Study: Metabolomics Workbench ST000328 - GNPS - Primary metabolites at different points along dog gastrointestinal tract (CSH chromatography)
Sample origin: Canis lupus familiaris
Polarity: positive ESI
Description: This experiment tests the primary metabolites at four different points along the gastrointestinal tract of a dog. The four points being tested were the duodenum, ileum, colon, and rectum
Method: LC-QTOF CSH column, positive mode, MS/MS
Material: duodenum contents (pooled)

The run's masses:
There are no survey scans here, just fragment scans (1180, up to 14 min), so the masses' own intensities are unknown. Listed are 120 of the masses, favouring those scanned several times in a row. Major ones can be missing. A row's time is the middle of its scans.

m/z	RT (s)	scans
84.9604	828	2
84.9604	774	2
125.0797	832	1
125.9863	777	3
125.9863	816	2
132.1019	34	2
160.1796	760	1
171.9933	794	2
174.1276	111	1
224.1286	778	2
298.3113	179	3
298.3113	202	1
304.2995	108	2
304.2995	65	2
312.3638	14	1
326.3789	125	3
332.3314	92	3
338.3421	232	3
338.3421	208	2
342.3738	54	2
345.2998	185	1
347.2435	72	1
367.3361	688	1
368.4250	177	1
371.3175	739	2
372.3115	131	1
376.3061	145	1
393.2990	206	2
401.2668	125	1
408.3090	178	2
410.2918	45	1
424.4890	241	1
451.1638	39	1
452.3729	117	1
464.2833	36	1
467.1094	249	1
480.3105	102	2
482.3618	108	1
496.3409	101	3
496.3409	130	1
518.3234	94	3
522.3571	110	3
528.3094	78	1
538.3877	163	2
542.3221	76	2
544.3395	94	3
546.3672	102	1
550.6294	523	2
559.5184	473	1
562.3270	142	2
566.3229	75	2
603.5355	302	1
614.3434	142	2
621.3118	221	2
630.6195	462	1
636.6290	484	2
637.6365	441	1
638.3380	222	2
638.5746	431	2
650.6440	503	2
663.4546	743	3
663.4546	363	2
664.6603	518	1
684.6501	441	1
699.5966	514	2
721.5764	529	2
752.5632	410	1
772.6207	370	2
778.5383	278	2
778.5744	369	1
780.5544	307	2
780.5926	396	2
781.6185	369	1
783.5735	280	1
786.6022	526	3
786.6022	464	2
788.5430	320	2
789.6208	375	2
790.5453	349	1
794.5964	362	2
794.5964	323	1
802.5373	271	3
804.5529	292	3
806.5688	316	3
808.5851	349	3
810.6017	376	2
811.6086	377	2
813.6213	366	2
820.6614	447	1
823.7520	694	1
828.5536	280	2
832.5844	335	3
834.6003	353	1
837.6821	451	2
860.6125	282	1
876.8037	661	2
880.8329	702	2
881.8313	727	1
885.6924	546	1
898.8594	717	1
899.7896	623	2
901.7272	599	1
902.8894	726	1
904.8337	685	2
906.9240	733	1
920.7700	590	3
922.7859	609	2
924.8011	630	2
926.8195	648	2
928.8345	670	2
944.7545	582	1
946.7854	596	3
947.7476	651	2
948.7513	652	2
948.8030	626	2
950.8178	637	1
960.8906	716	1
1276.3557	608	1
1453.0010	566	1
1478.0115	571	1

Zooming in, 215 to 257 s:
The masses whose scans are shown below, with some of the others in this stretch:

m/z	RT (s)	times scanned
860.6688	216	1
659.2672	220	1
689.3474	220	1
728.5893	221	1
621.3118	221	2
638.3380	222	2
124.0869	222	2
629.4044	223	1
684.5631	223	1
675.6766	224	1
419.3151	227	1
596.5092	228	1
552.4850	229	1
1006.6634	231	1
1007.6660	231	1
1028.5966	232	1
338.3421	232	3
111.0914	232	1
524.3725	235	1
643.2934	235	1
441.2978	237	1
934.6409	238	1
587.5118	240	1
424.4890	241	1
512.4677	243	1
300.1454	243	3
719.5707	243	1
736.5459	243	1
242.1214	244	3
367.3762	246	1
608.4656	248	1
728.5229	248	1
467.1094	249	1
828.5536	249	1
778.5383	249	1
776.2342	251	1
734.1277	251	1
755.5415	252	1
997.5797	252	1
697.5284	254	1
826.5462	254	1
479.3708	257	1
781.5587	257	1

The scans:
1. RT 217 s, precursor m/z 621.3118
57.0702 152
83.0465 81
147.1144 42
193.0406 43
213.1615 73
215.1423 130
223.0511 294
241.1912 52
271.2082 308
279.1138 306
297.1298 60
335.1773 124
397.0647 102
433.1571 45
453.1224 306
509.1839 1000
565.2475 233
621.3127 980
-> Ion C33H51O7P2+, likely [M+H]+ of C33H50O7P2; structure open. (p = 0.94). Class: Benzene and substituted derivatives.
Assigned peaks: 621.3127 = C33H51O7P2+ (precursor) | 565.2475 = C29H43O7P2+ (C4H8 lost) | 509.1839 = C25H35O7P2+ | 453.1224 = C21H27O7P2+ | 335.1773 = C19H28O3P+ | 223.0511 = C11H12O3P+ | 215.1423 = C15H19O+ | 57.0702 = C4H9+

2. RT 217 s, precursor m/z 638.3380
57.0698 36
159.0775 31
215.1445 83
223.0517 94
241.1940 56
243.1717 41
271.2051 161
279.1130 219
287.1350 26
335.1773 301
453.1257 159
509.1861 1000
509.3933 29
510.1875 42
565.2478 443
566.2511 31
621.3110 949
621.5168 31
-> Elutes with scan 1, and the two masses fit one molecule, C33H50O7P2, as [M+H]+ there and [M+NH4]+ here. So this ion is probably C33H54NO7P2+.
Ranked candidates for C33H50O7P2 [M+NH4]+: CC(C)(C)c1ccc(OP2OCC3(CO2)COP(=O)(Oc2ccc(C(C)(C)C)cc2C(C)(C)C)OC3)c(C(C)(C)C)c1 39% | something else 61%
Assigned peaks: 621.3110 = C33H51O7P2+ (NH3 lost) | 565.2478 = C29H43O7P2+ (C4H11N lost) | 509.1861 = C25H35O7P2+ | 335.1773 = C19H28O3P+ | 271.2051 = C19H27O+ | 241.1940 = C18H25+ | 223.0517 = C11H12O3P+ | 215.1445 = C15H19O+

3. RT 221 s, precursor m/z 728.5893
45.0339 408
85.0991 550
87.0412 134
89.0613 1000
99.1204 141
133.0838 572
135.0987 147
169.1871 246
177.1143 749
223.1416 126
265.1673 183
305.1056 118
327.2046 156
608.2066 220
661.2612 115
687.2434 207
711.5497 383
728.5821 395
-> Tentative composition C38H82NO11+. Some main peaks are unassigned, so the spectrum may be mixed.

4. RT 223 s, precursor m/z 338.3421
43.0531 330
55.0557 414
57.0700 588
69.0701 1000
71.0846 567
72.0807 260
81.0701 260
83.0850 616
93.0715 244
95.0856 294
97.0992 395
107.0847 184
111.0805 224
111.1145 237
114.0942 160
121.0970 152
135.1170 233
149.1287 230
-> Probably FA 22:1 amide, C22H43NO, as [M+H]+. (p = 0.90).
Assigned peaks: 135.1170 = C10H15+ | 111.0805 = C7H11O+ | 107.0847 = C8H11+ | 95.0856 = C7H11+ | 83.0850 = C6H11+ | 81.0701 = C6H9+ | 72.0807 = C4H10N+ | 71.0846 = C5H11+ | 69.0701 = C5H9+ | 57.0700 = C4H9+

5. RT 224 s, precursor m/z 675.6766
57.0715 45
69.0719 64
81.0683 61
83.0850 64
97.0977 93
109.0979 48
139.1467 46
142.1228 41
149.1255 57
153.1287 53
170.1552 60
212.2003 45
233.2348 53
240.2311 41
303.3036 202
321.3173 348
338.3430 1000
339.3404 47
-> Probably FA 22:1 amide, C22H43NO, as [2M+H]+. Another ion of the same compound would help confirm this. (p = 0.83).
Assigned peaks: 338.3430 = C22H44NO+ | 321.3173 = C22H41O+ | 303.3036 = C22H39+ | 240.2311 = C15H30NO+ | 212.2003 = C13H26NO+ | 142.1228 = C8H16NO+ | 83.0850 = C6H11+

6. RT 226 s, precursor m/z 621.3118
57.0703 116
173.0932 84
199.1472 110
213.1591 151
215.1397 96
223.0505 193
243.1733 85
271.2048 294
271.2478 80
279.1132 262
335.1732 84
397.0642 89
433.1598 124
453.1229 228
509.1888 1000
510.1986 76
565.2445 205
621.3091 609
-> Ion C33H51O7P2+, likely [M+H]+ of C33H50O7P2; structure open. (p = 0.91).
Assigned peaks: 621.3091 = C33H51O7P2+ (precursor) | 565.2445 = C29H43O7P2+ (C4H8 lost) | 453.1229 = C21H27O7P2+ | 335.1732 = C12H33O6P2+ | 271.2048 = C19H27O+ | 243.1733 = C17H23O+ | 223.0505 = C4H17O6P2+ | 199.1472 = C15H19+ | 57.0703 = C4H9+

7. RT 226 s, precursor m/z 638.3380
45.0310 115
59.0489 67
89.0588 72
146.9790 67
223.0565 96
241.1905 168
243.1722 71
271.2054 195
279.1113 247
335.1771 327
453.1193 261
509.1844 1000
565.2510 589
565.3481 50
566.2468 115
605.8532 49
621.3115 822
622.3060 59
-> Appears at about the same time as scan 1, and together they fit one molecule, C33H50O7P2, as [M+H]+ there and [M+NH4]+ here. So this ion is probably C33H54NO7P2+.
Ranked candidates for C33H50O7P2 [M+NH4]+: CC(C)(C)c1ccc(OP2OCC3(CO2)COP(=O)(Oc2ccc(C(C)(C)C)cc2C(C)(C)C)OC3)c(C(C)(C)C)c1 39% | something else 61%
Assigned peaks: 622.3060 = C32H50NO7P2+ (CH4 lost) | 621.3115 = C33H51O7P2+ (NH3 lost) | 566.2468 = C28H42NO7P2+ (C5H12 lost) | 565.2510 = C29H43O7P2+ (C4H11N lost) | 509.1844 = C25H35O7P2+ | 335.1771 = C19H28O3P+ | 279.1113 = C8H25O6P2+ | 271.2054 = C19H27O+ | 59.0489 = C3H7O+

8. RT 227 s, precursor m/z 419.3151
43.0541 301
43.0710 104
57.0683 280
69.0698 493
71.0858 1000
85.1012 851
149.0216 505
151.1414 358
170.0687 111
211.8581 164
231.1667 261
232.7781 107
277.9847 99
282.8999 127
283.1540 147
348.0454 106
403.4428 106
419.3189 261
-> Ion C26H43O4+, likely [M+H]+ of C26H42O4; structure open. (p = 0.91). Class: Benzene and substituted derivatives.
Ranked candidates for C26H42O4 [M+H]+: Bis(3,5,5-trimethylhexyl) phthalate, CC(CCOC(=O)c1ccccc1C(=O)OCCC(C)CC(C)(C)C)CC(C)(C)C 21% | Diisononyl phthalate, CC(C)CCCCCCOC(=O)c1ccccc1C(=O)OCCCCCCC(C)C 16% | something else 63%
Assigned peaks: 419.3189 = C26H43O4+ (precursor) | 85.1012 = C6H13+ | 71.0858 = C5H11+ | 69.0698 = C5H9+ | 43.0541 = C3H7+

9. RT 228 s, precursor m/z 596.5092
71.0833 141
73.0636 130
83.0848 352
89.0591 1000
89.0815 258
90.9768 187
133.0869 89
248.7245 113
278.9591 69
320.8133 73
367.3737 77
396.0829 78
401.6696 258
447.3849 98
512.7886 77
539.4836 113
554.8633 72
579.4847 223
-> Ion C32H70NO8+, likely [M+NH4]+ of C32H66O8; structure open. (p = 0.73).
Ranked candidates for C32H66O8 [M+NH4]+: CCCCCCCCCCCCCCCCCCOCCOCCOCCOCCOCCOCCOCCO 29% | CCCCCCCCCCOCC(O)COCCOCCOCCOCC(O)COCCCCCCCCCC 3% | something else 68%
Assigned peaks: 579.4847 = C32H67O8+ (NH3 lost) | 83.0848 = C6H11+

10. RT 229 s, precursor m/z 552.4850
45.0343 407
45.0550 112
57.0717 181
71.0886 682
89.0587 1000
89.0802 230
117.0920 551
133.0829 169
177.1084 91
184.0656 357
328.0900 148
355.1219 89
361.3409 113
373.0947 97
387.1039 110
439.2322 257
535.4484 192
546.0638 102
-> Tentative composition C30H66NO7+.

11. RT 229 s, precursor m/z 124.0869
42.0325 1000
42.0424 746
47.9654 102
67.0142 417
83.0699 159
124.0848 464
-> Tentative composition C6H10N3+.

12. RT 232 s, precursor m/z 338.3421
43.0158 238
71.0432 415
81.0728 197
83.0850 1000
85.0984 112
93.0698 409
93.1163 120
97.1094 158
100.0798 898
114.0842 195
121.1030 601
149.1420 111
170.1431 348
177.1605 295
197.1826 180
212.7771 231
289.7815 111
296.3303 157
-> Tentative composition C22H44NO+. Some main peaks are unassigned, so the spectrum may be mixed.

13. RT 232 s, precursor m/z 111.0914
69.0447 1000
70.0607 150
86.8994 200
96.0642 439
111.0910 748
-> The ion is C6H11N2+. (p = 0.93).
Assigned peaks: 111.0910 = C6H11N2+ (precursor) | 69.0447 = C3H5N2+ (C3H6 lost)

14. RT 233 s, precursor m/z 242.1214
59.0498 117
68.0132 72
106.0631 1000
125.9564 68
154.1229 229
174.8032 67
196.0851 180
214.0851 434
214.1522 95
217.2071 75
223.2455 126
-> Low-mass fragments fit 154.1229 C9H16NO+, 68.0132 C3H2NO+, 59.0498 C3H7O+.

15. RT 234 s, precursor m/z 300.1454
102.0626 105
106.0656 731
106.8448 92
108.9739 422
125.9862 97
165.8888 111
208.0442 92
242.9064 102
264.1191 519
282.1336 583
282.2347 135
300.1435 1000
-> Precursor loses H2O to 282.1336. Low-mass fragments fit 106.0656 C7H8N+.

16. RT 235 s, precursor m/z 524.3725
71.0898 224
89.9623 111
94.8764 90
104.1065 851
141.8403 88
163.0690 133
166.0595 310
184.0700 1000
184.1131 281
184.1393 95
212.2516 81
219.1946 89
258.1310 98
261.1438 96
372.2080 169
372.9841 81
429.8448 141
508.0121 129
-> The ion is C26H55NO7P+.

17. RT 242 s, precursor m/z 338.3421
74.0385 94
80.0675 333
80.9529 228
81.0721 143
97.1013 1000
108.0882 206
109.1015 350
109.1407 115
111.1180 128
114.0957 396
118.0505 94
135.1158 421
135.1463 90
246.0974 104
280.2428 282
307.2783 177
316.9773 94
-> Tentative composition C22H44NO+. Some main peaks are unassigned, so the spectrum may be mixed.

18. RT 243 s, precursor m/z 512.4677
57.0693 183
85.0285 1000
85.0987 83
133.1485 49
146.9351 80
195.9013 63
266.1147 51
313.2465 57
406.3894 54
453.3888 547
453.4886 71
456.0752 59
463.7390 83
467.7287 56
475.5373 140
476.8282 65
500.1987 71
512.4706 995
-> Tentative composition C31H62NO4+. (p = 0.63).
Assigned peaks: 512.4706 = C31H62NO4+ (precursor) | 85.0285 = C4H5O2+ | 57.0693 = C4H9+

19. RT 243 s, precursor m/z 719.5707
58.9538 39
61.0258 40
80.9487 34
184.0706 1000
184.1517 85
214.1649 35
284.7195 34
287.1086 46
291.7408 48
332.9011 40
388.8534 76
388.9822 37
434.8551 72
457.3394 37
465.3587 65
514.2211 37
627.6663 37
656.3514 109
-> Tentative composition C39H80N2O7P+.

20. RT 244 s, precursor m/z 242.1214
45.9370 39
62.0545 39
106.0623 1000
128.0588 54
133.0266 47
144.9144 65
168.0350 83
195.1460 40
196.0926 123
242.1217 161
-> Tentative composition C12H20NO2S+. A better scan would help confirm this. Some main peaks are unassigned, so the spectrum may be mixed.

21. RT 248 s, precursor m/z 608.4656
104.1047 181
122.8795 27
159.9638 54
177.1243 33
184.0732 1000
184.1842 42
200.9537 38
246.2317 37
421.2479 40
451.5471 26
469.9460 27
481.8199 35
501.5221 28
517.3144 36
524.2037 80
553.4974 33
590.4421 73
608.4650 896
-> Tentatively the lipid LPC 24:0 (C32H66NO7P, [M+H]+). A better scan would help confirm this. (p = 0.67).
Assigned peaks: 608.4650 = C32H67NO7P+ (precursor) | 184.0732 = C5H15NO4P+

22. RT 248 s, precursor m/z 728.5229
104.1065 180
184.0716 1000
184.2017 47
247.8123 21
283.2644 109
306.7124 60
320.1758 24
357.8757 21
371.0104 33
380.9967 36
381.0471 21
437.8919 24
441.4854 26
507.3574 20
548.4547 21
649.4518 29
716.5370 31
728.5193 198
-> Tentative composition C40H75NO8P+.

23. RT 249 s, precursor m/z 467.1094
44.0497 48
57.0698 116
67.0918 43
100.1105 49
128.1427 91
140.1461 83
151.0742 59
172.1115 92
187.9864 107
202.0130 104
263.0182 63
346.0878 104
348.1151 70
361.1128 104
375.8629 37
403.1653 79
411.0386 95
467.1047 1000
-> Low-mass fragments fit 172.1115 C12H14N+, 128.1427 C8H18N+, 57.0698 C4H9+, 44.0497 C2H6N+.

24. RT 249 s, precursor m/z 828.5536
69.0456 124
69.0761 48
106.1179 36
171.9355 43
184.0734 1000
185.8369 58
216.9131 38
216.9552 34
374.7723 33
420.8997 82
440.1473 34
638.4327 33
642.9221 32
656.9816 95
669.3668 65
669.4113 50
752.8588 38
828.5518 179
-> phosphatidylcholine; PC 40:9; C48H78NO8P; [M+H]+. Sum composition; the individual chains are not resolved.
Assigned peaks: 828.5518 = C48H79NO8P+ (precursor) | 184.0734 = C5H15NO4P+

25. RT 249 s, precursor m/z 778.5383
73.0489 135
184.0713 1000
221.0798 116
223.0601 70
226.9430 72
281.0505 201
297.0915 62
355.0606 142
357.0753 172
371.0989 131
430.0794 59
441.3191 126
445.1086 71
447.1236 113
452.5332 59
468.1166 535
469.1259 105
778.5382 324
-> Tentative composition C44H77NO8P+.

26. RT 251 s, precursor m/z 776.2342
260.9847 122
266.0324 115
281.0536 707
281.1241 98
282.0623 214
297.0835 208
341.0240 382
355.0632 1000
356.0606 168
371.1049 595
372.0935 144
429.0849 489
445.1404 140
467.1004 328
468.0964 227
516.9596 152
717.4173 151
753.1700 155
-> Reads as siloxane background ion. A better scan would help confirm this. (p = 0.93)

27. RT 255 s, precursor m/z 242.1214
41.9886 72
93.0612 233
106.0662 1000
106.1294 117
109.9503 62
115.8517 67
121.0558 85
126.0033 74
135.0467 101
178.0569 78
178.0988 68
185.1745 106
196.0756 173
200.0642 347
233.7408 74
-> Tentative composition C12H20NO2S+. A better scan would help confirm this.

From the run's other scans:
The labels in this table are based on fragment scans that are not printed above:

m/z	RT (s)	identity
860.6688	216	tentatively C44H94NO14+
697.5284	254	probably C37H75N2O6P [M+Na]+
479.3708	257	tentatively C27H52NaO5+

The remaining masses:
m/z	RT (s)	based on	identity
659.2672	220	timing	probably [M+K]+ of the molecule that gives 621.3118 (C33H50O7P2)
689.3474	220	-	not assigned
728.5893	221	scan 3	tentatively C38H82NO11+ (the spectrum may be mixed)
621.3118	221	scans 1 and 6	probably C33H50O7P2 [M+H]+
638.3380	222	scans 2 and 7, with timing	probably [M+NH4]+ of the molecule that gives 621.3118 (C33H50O7P2)
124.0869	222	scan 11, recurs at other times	tentatively C6H10N3+ (perhaps background, or a peak's tail)
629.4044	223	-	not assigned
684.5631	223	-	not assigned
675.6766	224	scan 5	likely FA 22:1 amide, C22H43NO [2M+H]+, usually a lab contaminant
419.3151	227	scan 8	probably C26H42O4 [M+H]+
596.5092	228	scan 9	probably C32H66O8 [M+NH4]+
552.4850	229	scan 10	tentatively C30H66NO7+
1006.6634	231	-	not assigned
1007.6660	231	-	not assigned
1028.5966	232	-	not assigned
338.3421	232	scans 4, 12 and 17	likely FA 22:1 amide, C22H43NO [M+H]+, usually a lab contaminant
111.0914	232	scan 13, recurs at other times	C6H11N2+ (perhaps background, or a peak's tail)
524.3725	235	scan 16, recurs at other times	probably C26H55NO7P+ (perhaps background, or a peak's tail)
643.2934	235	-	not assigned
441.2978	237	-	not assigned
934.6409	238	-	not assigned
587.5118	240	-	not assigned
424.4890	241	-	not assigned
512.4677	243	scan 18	tentatively C31H62NO4+
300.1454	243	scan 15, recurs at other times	not assigned (perhaps background, or a peak's tail)
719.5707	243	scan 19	tentatively C39H80N2O7P+
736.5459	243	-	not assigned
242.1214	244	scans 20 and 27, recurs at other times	tentatively C12H20NO2S+ (the spectrum may be mixed) (perhaps background, or a peak's tail)
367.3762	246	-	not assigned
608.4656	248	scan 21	tentatively LPC 24:0, C32H66NO7P [M+H]+
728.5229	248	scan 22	tentatively C40H75NO8P+
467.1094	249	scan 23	not assigned
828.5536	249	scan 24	PC 40:9, C48H78NO8P [M+H]+
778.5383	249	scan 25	tentatively C44H77NO8P+
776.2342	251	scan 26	probably a siloxane background ion
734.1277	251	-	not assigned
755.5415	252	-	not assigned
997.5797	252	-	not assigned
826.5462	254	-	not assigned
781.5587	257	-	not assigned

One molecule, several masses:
- At 221 s, 3 masses probably come from one molecule, C33H50O7P2: 621.3118 [M+H]+, 638.3380 [M+NH4]+ and 659.2672 [M+K]+.